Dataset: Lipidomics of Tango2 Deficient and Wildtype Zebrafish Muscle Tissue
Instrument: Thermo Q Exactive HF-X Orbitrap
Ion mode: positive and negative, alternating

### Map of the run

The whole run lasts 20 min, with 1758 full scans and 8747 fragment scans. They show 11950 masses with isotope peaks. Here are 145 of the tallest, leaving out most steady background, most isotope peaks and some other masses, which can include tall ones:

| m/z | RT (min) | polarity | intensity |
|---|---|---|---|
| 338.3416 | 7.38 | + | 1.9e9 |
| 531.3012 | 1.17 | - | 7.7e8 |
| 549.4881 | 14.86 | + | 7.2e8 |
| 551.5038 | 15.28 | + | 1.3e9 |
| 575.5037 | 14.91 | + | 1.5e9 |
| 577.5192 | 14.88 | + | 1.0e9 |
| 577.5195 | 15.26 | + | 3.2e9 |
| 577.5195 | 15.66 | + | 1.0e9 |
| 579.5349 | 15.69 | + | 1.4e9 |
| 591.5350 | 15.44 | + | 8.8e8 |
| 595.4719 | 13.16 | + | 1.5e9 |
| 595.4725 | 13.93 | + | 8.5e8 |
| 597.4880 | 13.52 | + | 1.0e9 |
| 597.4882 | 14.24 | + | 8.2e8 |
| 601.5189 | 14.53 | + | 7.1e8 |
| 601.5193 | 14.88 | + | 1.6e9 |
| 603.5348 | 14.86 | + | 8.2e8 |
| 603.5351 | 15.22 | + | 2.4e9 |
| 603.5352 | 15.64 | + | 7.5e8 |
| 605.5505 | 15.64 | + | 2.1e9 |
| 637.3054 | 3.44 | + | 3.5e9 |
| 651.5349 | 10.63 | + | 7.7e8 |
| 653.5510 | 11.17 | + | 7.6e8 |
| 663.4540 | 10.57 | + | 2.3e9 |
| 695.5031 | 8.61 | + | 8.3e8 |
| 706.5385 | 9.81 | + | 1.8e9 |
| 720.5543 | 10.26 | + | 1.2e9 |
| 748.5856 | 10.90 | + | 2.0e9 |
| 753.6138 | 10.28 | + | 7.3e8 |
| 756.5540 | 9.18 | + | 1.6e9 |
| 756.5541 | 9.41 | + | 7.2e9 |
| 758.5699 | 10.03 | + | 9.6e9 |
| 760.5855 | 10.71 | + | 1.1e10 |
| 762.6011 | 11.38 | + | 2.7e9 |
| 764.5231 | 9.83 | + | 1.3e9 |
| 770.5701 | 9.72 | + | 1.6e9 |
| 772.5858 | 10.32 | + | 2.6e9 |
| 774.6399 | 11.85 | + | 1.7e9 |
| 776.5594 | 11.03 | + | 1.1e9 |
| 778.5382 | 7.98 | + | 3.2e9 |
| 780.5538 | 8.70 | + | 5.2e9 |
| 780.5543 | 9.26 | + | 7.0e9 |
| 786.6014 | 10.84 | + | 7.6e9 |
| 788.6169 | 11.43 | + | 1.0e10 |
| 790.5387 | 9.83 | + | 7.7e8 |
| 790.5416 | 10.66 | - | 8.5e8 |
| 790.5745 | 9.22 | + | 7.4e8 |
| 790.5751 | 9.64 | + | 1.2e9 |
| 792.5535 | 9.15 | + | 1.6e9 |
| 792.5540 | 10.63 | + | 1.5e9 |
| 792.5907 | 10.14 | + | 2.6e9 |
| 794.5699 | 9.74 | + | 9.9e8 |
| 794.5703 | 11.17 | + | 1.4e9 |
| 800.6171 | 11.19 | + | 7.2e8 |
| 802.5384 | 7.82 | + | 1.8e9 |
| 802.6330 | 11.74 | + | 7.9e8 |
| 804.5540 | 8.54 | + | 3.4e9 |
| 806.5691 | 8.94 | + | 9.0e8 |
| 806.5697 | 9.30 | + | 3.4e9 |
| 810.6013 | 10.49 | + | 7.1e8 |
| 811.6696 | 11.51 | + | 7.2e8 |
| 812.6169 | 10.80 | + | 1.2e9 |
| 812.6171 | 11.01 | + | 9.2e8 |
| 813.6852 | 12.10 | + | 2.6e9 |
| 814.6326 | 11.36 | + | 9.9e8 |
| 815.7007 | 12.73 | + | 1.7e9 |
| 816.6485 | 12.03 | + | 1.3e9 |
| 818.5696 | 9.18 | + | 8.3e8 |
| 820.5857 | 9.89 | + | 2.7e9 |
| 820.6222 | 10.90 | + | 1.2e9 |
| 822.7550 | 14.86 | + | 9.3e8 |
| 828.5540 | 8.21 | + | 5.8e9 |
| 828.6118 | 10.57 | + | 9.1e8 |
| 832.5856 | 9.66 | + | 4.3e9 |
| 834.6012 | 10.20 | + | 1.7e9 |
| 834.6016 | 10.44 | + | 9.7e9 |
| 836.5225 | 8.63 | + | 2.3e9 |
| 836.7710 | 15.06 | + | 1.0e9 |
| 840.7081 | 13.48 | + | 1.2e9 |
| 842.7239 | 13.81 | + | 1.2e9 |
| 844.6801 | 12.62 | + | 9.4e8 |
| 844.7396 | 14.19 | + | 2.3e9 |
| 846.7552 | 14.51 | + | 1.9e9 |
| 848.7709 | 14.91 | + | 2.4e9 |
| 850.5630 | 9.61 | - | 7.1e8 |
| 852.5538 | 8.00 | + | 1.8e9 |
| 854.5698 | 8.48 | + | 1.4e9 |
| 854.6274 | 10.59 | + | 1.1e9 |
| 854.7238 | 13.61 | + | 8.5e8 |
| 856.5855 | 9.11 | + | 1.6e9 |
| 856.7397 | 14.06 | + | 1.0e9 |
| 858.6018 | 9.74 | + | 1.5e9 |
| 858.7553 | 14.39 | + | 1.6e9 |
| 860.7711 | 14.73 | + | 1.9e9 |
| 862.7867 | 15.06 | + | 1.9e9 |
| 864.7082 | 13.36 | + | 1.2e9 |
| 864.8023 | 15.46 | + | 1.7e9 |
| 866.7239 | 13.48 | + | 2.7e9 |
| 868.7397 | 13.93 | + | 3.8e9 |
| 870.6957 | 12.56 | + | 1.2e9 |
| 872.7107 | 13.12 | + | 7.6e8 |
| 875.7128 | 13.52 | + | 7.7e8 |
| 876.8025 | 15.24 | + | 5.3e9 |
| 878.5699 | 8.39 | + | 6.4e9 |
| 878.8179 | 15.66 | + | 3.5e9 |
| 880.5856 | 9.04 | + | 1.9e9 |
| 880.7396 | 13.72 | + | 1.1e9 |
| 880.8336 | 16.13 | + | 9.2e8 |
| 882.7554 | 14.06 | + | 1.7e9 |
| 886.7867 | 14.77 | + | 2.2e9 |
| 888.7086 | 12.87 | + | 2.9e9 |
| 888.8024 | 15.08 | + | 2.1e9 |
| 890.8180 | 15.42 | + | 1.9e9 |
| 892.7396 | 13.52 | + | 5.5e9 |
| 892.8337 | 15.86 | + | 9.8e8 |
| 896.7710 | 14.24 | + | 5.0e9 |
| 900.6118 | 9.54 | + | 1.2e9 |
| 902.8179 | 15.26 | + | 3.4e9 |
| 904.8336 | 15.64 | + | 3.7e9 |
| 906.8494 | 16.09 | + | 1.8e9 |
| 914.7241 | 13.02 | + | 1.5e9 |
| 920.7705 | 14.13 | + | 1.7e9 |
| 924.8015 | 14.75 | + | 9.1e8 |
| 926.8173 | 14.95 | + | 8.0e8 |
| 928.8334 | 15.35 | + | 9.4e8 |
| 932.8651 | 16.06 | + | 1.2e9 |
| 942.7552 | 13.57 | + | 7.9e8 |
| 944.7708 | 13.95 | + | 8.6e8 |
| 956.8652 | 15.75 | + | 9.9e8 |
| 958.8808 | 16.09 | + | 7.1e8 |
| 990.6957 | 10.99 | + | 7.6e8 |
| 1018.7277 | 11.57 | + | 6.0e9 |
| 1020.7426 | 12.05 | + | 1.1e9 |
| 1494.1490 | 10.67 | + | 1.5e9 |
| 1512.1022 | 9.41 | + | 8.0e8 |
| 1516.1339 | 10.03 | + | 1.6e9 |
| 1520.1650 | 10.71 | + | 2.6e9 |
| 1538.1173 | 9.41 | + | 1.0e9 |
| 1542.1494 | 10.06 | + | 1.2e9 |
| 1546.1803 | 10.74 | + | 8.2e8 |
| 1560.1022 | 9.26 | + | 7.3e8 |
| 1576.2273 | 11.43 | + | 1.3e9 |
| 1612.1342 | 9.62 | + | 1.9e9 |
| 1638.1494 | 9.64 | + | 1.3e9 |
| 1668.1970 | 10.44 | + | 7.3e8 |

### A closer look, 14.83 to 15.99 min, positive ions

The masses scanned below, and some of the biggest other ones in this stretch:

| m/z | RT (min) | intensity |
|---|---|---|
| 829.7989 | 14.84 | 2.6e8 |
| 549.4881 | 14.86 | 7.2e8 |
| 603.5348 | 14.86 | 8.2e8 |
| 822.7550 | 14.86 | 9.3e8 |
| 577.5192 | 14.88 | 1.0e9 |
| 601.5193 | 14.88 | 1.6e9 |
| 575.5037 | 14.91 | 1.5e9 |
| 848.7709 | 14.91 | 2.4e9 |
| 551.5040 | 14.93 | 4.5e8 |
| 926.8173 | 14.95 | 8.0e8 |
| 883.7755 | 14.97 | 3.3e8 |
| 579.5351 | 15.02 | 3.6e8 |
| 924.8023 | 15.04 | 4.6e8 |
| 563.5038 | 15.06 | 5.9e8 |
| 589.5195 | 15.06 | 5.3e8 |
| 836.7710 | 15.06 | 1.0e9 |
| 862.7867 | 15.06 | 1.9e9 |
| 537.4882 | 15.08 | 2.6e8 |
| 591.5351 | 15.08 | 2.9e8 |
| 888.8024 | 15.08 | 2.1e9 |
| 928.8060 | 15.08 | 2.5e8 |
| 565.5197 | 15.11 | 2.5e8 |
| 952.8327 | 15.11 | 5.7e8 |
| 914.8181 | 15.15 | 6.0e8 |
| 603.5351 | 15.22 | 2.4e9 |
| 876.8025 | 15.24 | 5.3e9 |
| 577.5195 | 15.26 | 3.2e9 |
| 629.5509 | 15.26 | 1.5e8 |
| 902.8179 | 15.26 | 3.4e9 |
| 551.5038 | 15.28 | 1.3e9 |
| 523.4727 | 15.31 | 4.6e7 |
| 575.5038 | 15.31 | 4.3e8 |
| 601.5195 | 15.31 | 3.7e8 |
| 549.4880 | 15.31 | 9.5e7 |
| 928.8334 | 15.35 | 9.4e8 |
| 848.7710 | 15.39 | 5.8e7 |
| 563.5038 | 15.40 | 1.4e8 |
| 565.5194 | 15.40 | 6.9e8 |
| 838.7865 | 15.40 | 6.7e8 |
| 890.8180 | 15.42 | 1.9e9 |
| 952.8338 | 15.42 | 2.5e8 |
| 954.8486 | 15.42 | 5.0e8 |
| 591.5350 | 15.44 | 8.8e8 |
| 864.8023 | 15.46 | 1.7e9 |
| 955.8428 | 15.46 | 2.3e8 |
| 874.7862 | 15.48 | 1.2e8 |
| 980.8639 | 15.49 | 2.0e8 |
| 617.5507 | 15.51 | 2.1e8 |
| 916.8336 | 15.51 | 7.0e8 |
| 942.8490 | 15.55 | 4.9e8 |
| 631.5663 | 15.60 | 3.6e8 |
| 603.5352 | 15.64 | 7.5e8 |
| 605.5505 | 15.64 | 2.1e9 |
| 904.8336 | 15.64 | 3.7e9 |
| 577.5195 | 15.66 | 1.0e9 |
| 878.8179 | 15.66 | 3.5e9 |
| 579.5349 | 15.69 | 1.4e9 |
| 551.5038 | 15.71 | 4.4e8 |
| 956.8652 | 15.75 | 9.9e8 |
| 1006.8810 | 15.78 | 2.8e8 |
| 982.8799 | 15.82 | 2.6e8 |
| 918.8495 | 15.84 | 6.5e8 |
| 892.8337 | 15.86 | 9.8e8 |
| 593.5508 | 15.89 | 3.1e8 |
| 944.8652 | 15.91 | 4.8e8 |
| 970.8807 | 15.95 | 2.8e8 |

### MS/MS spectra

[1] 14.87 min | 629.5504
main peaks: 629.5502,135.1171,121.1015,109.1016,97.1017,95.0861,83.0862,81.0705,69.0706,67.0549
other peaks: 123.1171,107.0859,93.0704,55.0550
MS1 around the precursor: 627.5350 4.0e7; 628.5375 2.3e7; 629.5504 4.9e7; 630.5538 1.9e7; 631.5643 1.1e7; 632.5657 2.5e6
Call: Best ion formula, uncertain: C41H73O4+.
Assigned peaks: 55.0550 = C4H7+; 67.0549 = C5H7+; 69.0706 = C5H9+; 81.0705 = C6H9+; 83.0862 = C6H11+; 93.0704 = C7H9+; 95.0861 = C7H11+; 97.1017 = C7H13+; 107.0859 = C8H11+; 109.1016 = C8H13+; 121.1015 = C9H13+; 123.1171 = C9H15+; 135.1171 = C10H15+; 629.5502 = C41H73O4+ precursor

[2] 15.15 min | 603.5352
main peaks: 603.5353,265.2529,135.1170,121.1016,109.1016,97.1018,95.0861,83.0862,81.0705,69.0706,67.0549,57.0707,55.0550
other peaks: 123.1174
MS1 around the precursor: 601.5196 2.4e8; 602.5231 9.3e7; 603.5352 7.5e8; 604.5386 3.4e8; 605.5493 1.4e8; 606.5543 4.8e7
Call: Ion formula C39H71O4+; adduct and structure open. (p = 1.00). Likely class: Glycerolipids.
Assigned peaks: 55.0550 = C4H7+; 57.0707 = C4H9+; 67.0549 = C5H7+; 69.0706 = C5H9+; 81.0705 = C6H9+; 83.0862 = C6H11+; 95.0861 = C7H11+; 97.1018 = C7H13+; 109.1016 = C8H13+; 121.1016 = C9H13+; 123.1174 = C9H15+; 135.1170 = C10H15+; 265.2529 = C18H33O+; 603.5353 = C39H71O4+ precursor

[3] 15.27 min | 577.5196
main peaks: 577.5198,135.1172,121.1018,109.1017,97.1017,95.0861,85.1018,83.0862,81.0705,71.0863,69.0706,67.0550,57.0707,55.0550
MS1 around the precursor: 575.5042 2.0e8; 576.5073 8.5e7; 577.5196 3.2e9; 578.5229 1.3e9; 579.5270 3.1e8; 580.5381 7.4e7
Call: Ion formula C37H69O4+; adduct and structure open. (p = 1.00). Likely class: Glycerolipids.
Assigned peaks: 55.0550 = C4H7+; 57.0707 = C4H9+; 67.0550 = C5H7+; 69.0706 = C5H9+; 71.0863 = C5H11+; 81.0705 = C6H9+; 83.0862 = C6H11+; 85.1018 = C6H13+; 95.0861 = C7H11+; 97.1017 = C7H13+; 109.1017 = C8H13+; 121.1018 = C9H13+; 135.1172 = C10H15+; 577.5198 = C37H69O4+ precursor

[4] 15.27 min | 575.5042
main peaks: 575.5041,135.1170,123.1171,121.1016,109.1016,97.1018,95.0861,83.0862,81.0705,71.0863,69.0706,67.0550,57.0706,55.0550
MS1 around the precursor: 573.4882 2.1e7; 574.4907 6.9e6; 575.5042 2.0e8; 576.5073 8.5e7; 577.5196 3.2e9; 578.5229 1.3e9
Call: Ion formula C37H67O4+; adduct and structure open. (p = 1.00). Likely class: Glycerolipids.
Assigned peaks: 55.0550 = C4H7+; 57.0706 = C4H9+; 67.0550 = C5H7+; 69.0706 = C5H9+; 71.0863 = C5H11+; 81.0705 = C6H9+; 83.0862 = C6H11+; 95.0861 = C7H11+; 97.1018 = C7H13+; 109.1016 = C8H13+; 121.1016 = C9H13+; 123.1171 = C9H15+; 135.1170 = C10H15+; 575.5041 = C37H67O4+ precursor

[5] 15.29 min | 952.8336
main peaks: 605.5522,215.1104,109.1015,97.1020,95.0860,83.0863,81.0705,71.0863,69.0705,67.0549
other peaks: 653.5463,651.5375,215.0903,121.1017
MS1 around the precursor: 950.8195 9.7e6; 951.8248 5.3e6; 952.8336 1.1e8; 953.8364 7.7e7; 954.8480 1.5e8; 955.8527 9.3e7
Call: triacylglycerol; TG 58:6; C61H106O6; [M+NH4]+.
Assigned peaks: 67.0549 = C5H7+; 69.0705 = C5H9+; 71.0863 = C5H11+; 81.0705 = C6H9+; 83.0863 = C6H11+; 95.0860 = C7H11+; 97.1020 = C7H13+; 109.1015 = C8H13+; 121.1017 = C9H13+; 605.5522 = C39H73O4+; 651.5375 = C43H71O4+

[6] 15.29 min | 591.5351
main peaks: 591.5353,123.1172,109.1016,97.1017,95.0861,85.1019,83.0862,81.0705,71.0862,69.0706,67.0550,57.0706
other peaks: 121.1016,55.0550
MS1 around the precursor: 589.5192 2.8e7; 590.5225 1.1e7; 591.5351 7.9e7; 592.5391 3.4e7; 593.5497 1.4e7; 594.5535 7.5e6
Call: Ion formula C38H71O4+; adduct and structure open. (p = 1.00). Likely class: Glycerolipids.
Assigned peaks: 55.0550 = C4H7+; 57.0706 = C4H9+; 67.0550 = C5H7+; 69.0706 = C5H9+; 71.0862 = C5H11+; 81.0705 = C6H9+; 83.0862 = C6H11+; 85.1019 = C6H13+; 95.0861 = C7H11+; 97.1017 = C7H13+; 109.1016 = C8H13+; 121.1016 = C9H13+; 123.1172 = C9H15+; 591.5353 = C38H71O4+ precursor

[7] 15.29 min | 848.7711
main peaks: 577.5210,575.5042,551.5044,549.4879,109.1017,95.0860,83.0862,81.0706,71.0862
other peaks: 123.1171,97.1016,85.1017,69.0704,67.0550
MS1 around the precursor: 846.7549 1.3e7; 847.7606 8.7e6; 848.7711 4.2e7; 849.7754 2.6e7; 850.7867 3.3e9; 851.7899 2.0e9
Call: [M+NH4]+ of TG 50:2, C53H98O6 (rule-based lipid annotation). Sum composition; the individual chains are not resolved.
Assigned peaks: 67.0550 = C5H7+; 69.0704 = C5H9+; 71.0862 = C5H11+; 81.0706 = C6H9+; 83.0862 = C6H11+; 85.1017 = C6H13+; 95.0860 = C7H11+; 97.1016 = C7H13+; 109.1017 = C8H13+; 123.1171 = C9H15+; 551.5044 = C35H67O4+; 575.5042 = C37H67O4+; 577.5210 = C37H69O4+

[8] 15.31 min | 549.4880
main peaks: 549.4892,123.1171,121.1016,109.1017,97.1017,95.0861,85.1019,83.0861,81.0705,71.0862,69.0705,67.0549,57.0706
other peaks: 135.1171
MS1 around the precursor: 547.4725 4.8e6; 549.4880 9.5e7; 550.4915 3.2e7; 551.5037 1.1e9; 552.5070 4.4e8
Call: Ion formula C35H65O4+; adduct and structure open. (p = 1.00). Likely class: Glycerolipids.
Assigned peaks: 57.0706 = C4H9+; 67.0549 = C5H7+; 69.0705 = C5H9+; 71.0862 = C5H11+; 81.0705 = C6H9+; 83.0861 = C6H11+; 85.1019 = C6H13+; 95.0861 = C7H11+; 97.1017 = C7H13+; 109.1017 = C8H13+; 121.1016 = C9H13+; 123.1171 = C9H15+; 135.1171 = C10H15+; 549.4892 = C35H65O4+ precursor

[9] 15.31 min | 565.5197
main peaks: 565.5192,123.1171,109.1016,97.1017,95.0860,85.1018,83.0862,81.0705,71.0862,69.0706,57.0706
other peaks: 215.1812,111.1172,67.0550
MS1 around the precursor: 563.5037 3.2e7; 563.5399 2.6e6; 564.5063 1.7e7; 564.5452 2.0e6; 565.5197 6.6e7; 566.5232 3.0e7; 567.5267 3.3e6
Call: Ion formula C36H69O4+; adduct and structure open. (p = 0.93). Likely class: Glycerolipids.
Assigned peaks: 57.0706 = C4H9+; 67.0550 = C5H7+; 69.0706 = C5H9+; 71.0862 = C5H11+; 81.0705 = C6H9+; 83.0862 = C6H11+; 85.1018 = C6H13+; 95.0860 = C7H11+; 97.1017 = C7H13+; 109.1016 = C8H13+; 111.1172 = C8H15+; 123.1171 = C9H15+; 215.1812 = C16H23+; 565.5192 = C36H69O4+ precursor

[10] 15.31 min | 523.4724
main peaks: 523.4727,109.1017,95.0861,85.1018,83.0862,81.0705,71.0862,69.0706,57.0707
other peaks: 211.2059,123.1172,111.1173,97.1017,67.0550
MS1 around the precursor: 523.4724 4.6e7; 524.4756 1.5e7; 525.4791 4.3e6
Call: Ion formula C33H63O4+; adduct and structure open. (p = 1.00).
Assigned peaks: 57.0707 = C4H9+; 67.0550 = C5H7+; 69.0706 = C5H9+; 71.0862 = C5H11+; 81.0705 = C6H9+; 83.0862 = C6H11+; 85.1018 = C6H13+; 95.0861 = C7H11+; 97.1017 = C7H13+; 109.1017 = C8H13+; 111.1173 = C8H15+; 123.1172 = C9H15+; 211.2059 = C14H27O+; 523.4727 = C33H63O4+ precursor

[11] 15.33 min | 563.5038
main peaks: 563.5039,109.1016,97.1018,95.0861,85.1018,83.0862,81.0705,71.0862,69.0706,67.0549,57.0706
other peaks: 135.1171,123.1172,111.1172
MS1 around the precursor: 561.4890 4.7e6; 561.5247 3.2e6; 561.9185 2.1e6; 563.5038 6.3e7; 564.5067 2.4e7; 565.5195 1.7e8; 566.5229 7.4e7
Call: Ion formula C36H67O4+; adduct and structure open. (p = 0.99). Likely class: Glycerolipids.
Assigned peaks: 57.0706 = C4H9+; 67.0549 = C5H7+; 69.0706 = C5H9+; 71.0862 = C5H11+; 81.0705 = C6H9+; 83.0862 = C6H11+; 85.1018 = C6H13+; 95.0861 = C7H11+; 97.1018 = C7H13+; 109.1016 = C8H13+; 111.1172 = C8H15+; 123.1172 = C9H15+; 135.1171 = C10H15+; 563.5039 = C36H67O4+ precursor

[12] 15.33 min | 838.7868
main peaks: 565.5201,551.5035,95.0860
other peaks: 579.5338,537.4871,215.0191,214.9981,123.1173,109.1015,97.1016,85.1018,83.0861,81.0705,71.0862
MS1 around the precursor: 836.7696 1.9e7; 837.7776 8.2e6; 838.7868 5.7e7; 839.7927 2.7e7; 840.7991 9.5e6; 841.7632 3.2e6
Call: triacylglycerol; TG 49:0; C52H100O6; [M+NH4]+.
Assigned peaks: 71.0862 = C5H11+; 81.0705 = C6H9+; 83.0861 = C6H11+; 85.1018 = C6H13+; 95.0860 = C7H11+; 97.1016 = C7H13+; 109.1015 = C8H13+; 123.1173 = C9H15+; 565.5201 = C36H69O4+

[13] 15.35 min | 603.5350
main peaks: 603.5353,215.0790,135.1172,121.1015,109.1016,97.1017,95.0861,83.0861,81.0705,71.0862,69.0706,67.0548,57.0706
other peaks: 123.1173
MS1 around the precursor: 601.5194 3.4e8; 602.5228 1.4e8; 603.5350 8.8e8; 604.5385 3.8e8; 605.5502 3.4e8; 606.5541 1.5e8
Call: Ion formula C39H71O4+; adduct and structure open. (p = 1.00).
Assigned peaks: 57.0706 = C4H9+; 67.0548 = C5H7+; 69.0706 = C5H9+; 71.0862 = C5H11+; 81.0705 = C6H9+; 83.0861 = C6H11+; 95.0861 = C7H11+; 97.1017 = C7H13+; 109.1016 = C8H13+; 121.1015 = C9H13+; 123.1173 = C9H15+; 135.1172 = C10H15+; 603.5353 = C39H71O4+ precursor

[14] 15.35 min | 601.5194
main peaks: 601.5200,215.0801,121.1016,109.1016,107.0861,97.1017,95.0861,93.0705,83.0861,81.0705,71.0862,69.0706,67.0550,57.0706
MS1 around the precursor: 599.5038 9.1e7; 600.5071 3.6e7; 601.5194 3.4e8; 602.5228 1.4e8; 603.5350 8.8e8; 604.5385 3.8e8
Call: Ion formula C39H69O4+; adduct and structure open. (p = 0.99). Likely class: Glycerolipids.
Assigned peaks: 57.0706 = C4H9+; 67.0550 = C5H7+; 69.0706 = C5H9+; 71.0862 = C5H11+; 81.0705 = C6H9+; 83.0861 = C6H11+; 93.0705 = C7H9+; 95.0861 = C7H11+; 97.1017 = C7H13+; 107.0861 = C8H11+; 109.1016 = C8H13+; 121.1016 = C9H13+; 601.5200 = C39H69O4+ precursor

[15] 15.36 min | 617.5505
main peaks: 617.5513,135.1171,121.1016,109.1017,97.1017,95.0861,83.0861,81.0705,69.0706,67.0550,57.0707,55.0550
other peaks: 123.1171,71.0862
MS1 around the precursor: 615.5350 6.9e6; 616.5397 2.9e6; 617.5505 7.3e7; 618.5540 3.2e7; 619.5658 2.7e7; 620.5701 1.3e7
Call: Ion formula C40H73O4+; adduct and structure open. (p = 0.99).
Assigned peaks: 55.0550 = C4H7+; 57.0707 = C4H9+; 67.0550 = C5H7+; 69.0706 = C5H9+; 71.0862 = C5H11+; 81.0705 = C6H9+; 83.0861 = C6H11+; 95.0861 = C7H11+; 97.1017 = C7H13+; 109.1017 = C8H13+; 121.1016 = C9H13+; 123.1171 = C9H15+; 135.1171 = C10H15+; 617.5513 = C40H73O4+ precursor

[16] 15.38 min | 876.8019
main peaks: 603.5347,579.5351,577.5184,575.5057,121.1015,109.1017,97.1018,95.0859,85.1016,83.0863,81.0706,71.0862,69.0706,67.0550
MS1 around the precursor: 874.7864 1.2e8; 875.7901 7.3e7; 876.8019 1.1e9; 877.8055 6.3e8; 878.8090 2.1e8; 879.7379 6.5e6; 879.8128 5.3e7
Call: [M+NH4]+ of TG 52:2, C55H102O6 (rule-based lipid annotation).
Assigned peaks: 67.0550 = C5H7+; 69.0706 = C5H9+; 71.0862 = C5H11+; 81.0706 = C6H9+; 83.0863 = C6H11+; 85.1016 = C6H13+; 95.0859 = C7H11+; 97.1018 = C7H13+; 109.1017 = C8H13+; 121.1015 = C9H13+; 575.5057 = C37H67O4+

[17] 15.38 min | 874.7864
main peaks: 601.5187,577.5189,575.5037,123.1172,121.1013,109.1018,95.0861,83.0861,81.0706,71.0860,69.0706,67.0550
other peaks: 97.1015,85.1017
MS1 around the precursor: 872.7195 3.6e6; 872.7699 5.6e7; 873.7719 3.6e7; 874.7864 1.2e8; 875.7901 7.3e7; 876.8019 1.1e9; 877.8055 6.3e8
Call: [M+NH4]+ of TG 52:3, C55H100O6 (rule-based lipid annotation).
Assigned peaks: 67.0550 = C5H7+; 69.0706 = C5H9+; 71.0860 = C5H11+; 81.0706 = C6H9+; 83.0861 = C6H11+; 85.1017 = C6H13+; 95.0861 = C7H11+; 97.1015 = C7H13+; 109.1018 = C8H13+; 121.1013 = C9H13+; 123.1172 = C9H15+

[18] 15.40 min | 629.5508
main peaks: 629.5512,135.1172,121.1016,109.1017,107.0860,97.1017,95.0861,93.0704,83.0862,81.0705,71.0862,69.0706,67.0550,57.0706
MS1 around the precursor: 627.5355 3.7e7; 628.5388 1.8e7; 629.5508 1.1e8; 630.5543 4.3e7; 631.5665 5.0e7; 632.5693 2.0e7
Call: Best ion formula, uncertain: C41H73O4+.
Assigned peaks: 57.0706 = C4H9+; 67.0550 = C5H7+; 69.0706 = C5H9+; 71.0862 = C5H11+; 81.0705 = C6H9+; 83.0862 = C6H11+; 93.0704 = C7H9+; 95.0861 = C7H11+; 97.1017 = C7H13+; 107.0860 = C8H11+; 109.1017 = C8H13+; 121.1016 = C9H13+; 135.1172 = C10H15+; 629.5512 = C41H73O4+ precursor

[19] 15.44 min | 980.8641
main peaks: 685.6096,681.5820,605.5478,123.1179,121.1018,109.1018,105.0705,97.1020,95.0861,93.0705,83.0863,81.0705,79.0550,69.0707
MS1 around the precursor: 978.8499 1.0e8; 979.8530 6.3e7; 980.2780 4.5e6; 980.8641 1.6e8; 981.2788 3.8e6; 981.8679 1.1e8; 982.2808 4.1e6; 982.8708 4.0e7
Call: Best ion formula, uncertain: C63H114NO6+.
Assigned peaks: 69.0707 = C5H9+; 79.0550 = C6H7+; 81.0705 = C6H9+; 83.0863 = C6H11+; 93.0705 = C7H9+; 95.0861 = C7H11+; 97.1020 = C7H13+; 105.0705 = C8H9+; 109.1018 = C8H13+; 121.1018 = C9H13+; 123.1179 = C9H15+

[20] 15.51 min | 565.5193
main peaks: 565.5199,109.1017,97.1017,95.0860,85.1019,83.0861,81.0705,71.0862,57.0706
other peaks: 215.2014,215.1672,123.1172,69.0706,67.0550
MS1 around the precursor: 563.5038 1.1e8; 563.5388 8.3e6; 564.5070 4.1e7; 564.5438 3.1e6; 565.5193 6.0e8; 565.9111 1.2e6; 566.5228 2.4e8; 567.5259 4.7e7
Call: Elutes with scan 12, which has this ion among its fragments, so it may be a piece broken off in the ion source. Without that clue: Ion formula C36H69O4+; adduct and structure open. (p = 0.93).
Assigned peaks: 57.0706 = C4H9+; 67.0550 = C5H7+; 69.0706 = C5H9+; 71.0862 = C5H11+; 81.0705 = C6H9+; 83.0861 = C6H11+; 85.1019 = C6H13+; 95.0860 = C7H11+; 97.1017 = C7H13+; 109.1017 = C8H13+; 123.1172 = C9H15+; 215.2014 = C13H27O2+; 565.5199 = C36H69O4+ precursor

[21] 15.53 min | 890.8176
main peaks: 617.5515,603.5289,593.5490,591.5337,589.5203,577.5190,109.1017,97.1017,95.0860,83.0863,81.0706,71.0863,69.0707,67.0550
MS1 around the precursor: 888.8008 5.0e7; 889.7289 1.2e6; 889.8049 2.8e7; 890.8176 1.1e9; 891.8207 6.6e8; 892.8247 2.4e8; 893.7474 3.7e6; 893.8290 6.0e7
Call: Level 3: TG 53:2 | C56H104O6 | [M+NH4]+.
Assigned peaks: 67.0550 = C5H7+; 69.0707 = C5H9+; 71.0863 = C5H11+; 81.0706 = C6H9+; 83.0863 = C6H11+; 95.0860 = C7H11+; 97.1017 = C7H13+; 109.1017 = C8H13+; 589.5203 = C38H69O4+; 617.5515 = C40H73O4+

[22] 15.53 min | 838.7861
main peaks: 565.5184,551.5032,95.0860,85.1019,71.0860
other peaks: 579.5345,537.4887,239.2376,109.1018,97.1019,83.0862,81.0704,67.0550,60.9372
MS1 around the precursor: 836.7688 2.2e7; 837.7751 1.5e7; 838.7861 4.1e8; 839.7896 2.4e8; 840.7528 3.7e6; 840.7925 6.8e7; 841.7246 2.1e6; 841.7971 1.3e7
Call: triacylglycerol; TG 49:0; C52H100O6; [M+NH4]+.
Assigned peaks: 67.0550 = C5H7+; 71.0860 = C5H11+; 81.0704 = C6H9+; 83.0862 = C6H11+; 85.1019 = C6H13+; 95.0860 = C7H11+; 97.1019 = C7H13+; 109.1018 = C8H13+; 239.2376 = C16H31O+; 537.4887 = C34H65O4+

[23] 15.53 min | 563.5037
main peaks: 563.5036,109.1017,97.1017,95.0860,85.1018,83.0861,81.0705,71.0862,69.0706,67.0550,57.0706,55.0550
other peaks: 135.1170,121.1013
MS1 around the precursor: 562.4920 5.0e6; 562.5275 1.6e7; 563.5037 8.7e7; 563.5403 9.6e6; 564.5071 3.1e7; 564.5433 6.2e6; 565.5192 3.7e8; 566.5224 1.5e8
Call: Ion formula C36H67O4+; adduct and structure open. (p = 0.99). Likely class: Glycerolipids.
Assigned peaks: 55.0550 = C4H7+; 57.0706 = C4H9+; 67.0550 = C5H7+; 69.0706 = C5H9+; 71.0862 = C5H11+; 81.0705 = C6H9+; 83.0861 = C6H11+; 85.1018 = C6H13+; 95.0860 = C7H11+; 97.1017 = C7H13+; 109.1017 = C8H13+; 121.1013 = C9H13+; 135.1170 = C10H15+; 563.5036 = C36H67O4+ precursor

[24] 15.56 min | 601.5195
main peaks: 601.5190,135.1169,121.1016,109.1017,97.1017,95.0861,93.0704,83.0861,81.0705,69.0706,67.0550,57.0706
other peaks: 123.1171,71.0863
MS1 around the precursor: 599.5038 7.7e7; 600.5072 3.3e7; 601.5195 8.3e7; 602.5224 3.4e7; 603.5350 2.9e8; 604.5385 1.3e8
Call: Ion C39H69O4+, likely [M+H-H2O]+ of C39H70O5; structure open. (p = 0.89). Likely class: Glycerolipids.
Assigned peaks: 57.0706 = C4H9+; 67.0550 = C5H7+; 69.0706 = C5H9+; 71.0863 = C5H11+; 81.0705 = C6H9+; 83.0861 = C6H11+; 93.0704 = C7H9+; 95.0861 = C7H11+; 97.1017 = C7H13+; 109.1017 = C8H13+; 121.1016 = C9H13+; 123.1171 = C9H15+; 135.1169 = C10H15+; 601.5190 = C39H69O4+ precursor

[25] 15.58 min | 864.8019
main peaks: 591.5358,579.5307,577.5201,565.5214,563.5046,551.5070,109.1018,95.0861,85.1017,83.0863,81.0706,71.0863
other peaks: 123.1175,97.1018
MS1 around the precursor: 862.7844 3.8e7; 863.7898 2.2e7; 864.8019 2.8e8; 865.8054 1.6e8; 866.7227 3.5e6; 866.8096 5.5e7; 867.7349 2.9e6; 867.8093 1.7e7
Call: [M+NH4]+ of TG 51:1, C54H102O6 (rule-based lipid annotation). Sum composition; the individual chains are not resolved.
Assigned peaks: 71.0863 = C5H11+; 81.0706 = C6H9+; 83.0863 = C6H11+; 85.1017 = C6H13+; 95.0861 = C7H11+; 97.1018 = C7H13+; 109.1018 = C8H13+; 123.1175 = C9H15+; 551.5070 = C35H67O4+; 563.5046 = C36H67O4+; 565.5214 = C36H69O4+; 577.5201 = C37H69O4+; 591.5358 = C38H71O4+

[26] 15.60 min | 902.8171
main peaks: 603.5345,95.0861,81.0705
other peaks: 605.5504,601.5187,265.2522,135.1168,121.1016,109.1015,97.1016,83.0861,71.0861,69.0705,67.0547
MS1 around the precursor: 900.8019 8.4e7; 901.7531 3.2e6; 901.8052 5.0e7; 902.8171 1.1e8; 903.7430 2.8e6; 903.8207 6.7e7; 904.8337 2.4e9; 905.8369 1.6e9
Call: Level 3: TG 54:3 | C57H104O6 | [M+NH4]+.
Assigned peaks: 67.0547 = C5H7+; 69.0705 = C5H9+; 71.0861 = C5H11+; 81.0705 = C6H9+; 83.0861 = C6H11+; 95.0861 = C7H11+; 97.1016 = C7H13+; 109.1015 = C8H13+; 121.1016 = C9H13+; 135.1168 = C10H15+

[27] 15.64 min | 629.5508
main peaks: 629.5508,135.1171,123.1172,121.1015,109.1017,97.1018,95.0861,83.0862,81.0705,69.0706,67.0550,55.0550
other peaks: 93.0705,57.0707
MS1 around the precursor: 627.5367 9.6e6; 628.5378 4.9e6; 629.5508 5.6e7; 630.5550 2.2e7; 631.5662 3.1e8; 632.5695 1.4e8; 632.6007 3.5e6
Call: Best ion formula, uncertain: C41H73O4+. (p = 0.74).
Assigned peaks: 55.0550 = C4H7+; 57.0707 = C4H9+; 67.0550 = C5H7+; 69.0706 = C5H9+; 81.0705 = C6H9+; 83.0862 = C6H11+; 93.0705 = C7H9+; 95.0861 = C7H11+; 97.1018 = C7H13+; 109.1017 = C8H13+; 121.1015 = C9H13+; 123.1172 = C9H15+; 135.1171 = C10H15+; 629.5508 = C41H73O4+ precursor

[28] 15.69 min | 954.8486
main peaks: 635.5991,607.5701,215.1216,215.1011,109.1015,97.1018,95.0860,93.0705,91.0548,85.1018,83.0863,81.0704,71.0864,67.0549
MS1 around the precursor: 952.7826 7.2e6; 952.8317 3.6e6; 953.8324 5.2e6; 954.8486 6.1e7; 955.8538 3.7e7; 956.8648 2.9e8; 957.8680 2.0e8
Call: Best ion formula, uncertain: C61H112NO6+.
Assigned peaks: 67.0549 = C5H7+; 71.0864 = C5H11+; 81.0704 = C6H9+; 83.0863 = C6H11+; 85.1018 = C6H13+; 91.0548 = C7H7+; 93.0705 = C7H9+; 95.0860 = C7H11+; 97.1018 = C7H13+; 109.1015 = C8H13+; 607.5701 = C39H75O4+; 635.5991 = C41H79O4+

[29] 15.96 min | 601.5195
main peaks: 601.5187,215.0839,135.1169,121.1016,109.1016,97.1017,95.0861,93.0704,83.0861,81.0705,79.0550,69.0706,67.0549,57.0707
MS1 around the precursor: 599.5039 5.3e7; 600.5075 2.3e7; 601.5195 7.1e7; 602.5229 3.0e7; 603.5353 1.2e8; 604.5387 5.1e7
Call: Ion C39H69O4+, likely [M+H-H2O]+ of C39H70O5; structure open. (p = 0.90). Likely class: Glycerolipids.
Assigned peaks: 57.0707 = C4H9+; 67.0549 = C5H7+; 69.0706 = C5H9+; 79.0550 = C6H7+; 81.0705 = C6H9+; 83.0861 = C6H11+; 93.0704 = C7H9+; 95.0861 = C7H11+; 97.1017 = C7H13+; 109.1016 = C8H13+; 121.1016 = C9H13+; 135.1169 = C10H15+; 601.5187 = C39H69O4+ precursor

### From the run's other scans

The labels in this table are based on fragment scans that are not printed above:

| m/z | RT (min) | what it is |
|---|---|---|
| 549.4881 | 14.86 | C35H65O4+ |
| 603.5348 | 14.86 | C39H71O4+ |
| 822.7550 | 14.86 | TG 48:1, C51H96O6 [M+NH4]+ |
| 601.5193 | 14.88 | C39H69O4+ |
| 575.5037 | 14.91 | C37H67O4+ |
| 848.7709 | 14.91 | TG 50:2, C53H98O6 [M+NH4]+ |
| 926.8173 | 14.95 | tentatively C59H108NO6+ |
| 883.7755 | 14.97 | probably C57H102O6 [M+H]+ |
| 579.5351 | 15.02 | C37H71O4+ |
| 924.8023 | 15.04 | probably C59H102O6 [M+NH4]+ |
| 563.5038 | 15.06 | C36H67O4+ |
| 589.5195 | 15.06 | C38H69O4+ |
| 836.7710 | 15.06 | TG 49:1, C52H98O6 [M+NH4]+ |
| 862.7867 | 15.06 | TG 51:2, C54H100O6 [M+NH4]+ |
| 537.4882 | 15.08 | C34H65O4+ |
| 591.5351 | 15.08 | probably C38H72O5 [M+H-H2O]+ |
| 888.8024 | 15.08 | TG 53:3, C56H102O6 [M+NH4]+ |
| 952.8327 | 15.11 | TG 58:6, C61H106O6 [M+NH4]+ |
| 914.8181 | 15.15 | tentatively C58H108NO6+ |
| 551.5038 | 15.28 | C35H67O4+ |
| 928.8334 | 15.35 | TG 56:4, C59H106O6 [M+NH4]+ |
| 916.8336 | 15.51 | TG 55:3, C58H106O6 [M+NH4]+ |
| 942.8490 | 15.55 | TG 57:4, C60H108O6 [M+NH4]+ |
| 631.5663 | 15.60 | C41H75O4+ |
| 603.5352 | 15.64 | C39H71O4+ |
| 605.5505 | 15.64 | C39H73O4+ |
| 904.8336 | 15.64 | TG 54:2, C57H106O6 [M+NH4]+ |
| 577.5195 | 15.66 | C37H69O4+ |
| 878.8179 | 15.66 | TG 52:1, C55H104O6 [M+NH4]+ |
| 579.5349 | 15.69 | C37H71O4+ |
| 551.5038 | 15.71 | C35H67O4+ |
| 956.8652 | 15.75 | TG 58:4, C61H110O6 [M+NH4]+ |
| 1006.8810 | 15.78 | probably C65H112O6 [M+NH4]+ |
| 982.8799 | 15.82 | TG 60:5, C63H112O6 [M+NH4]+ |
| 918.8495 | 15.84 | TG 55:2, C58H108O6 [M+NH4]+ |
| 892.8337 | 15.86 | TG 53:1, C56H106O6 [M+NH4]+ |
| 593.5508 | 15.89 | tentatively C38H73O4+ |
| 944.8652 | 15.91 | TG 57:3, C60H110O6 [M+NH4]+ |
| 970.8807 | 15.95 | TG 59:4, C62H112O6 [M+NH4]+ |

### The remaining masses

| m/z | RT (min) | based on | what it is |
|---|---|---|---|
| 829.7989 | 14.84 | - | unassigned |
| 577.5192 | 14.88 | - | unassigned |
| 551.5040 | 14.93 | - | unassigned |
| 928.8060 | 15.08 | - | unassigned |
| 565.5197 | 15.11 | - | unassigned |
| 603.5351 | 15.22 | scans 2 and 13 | C39H71O4+ |
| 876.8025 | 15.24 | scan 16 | TG 52:2, C55H102O6 [M+NH4]+ |
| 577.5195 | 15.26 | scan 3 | C37H69O4+ |
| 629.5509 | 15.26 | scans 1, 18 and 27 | tentatively C41H73O4+ |
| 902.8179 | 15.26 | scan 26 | TG 54:3, C57H104O6 [M+NH4]+ |
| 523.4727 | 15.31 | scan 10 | C33H63O4+ |
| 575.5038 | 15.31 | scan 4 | C37H67O4+ |
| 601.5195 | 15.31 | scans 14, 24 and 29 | probably C39H70O5 [M+H-H2O]+ |
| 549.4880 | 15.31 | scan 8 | C35H65O4+ |
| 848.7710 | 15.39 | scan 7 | TG 50:2, C53H98O6 [M+NH4]+ |
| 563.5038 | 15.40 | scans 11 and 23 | C36H67O4+ |
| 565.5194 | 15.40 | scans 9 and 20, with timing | C36H69O4+, probably an in-source fragment of the molecule that gives 838.7865 (TG 49:0) |
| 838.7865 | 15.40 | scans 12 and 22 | TG 49:0, C52H100O6 [M+NH4]+ |
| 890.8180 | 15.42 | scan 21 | TG 53:2, C56H104O6 [M+NH4]+ |
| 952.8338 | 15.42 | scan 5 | TG 58:6, C61H106O6 [M+NH4]+ |
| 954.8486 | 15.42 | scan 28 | tentatively C61H112NO6+ |
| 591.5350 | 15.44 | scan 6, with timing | C38H71O4+, probably an in-source fragment of the molecule that gives 864.8023 (TG 51:1) |
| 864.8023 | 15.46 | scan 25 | TG 51:1, C54H102O6 [M+NH4]+ |
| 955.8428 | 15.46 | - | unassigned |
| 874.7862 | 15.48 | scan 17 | TG 52:3, C55H100O6 [M+NH4]+ |
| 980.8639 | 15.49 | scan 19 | tentatively C63H114NO6+ |
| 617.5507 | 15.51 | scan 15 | C40H73O4+ |

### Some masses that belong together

- At 15.40 min, 2 masses probably come from one molecule, TG 49:0 (C52H100O6): 838.7865 [M+NH4]+ and 565.5194 fragment.
- At 15.46 min, 2 masses probably come from one molecule, TG 51:1 (C54H102O6): 864.8023 [M+NH4]+ and 591.5350 fragment.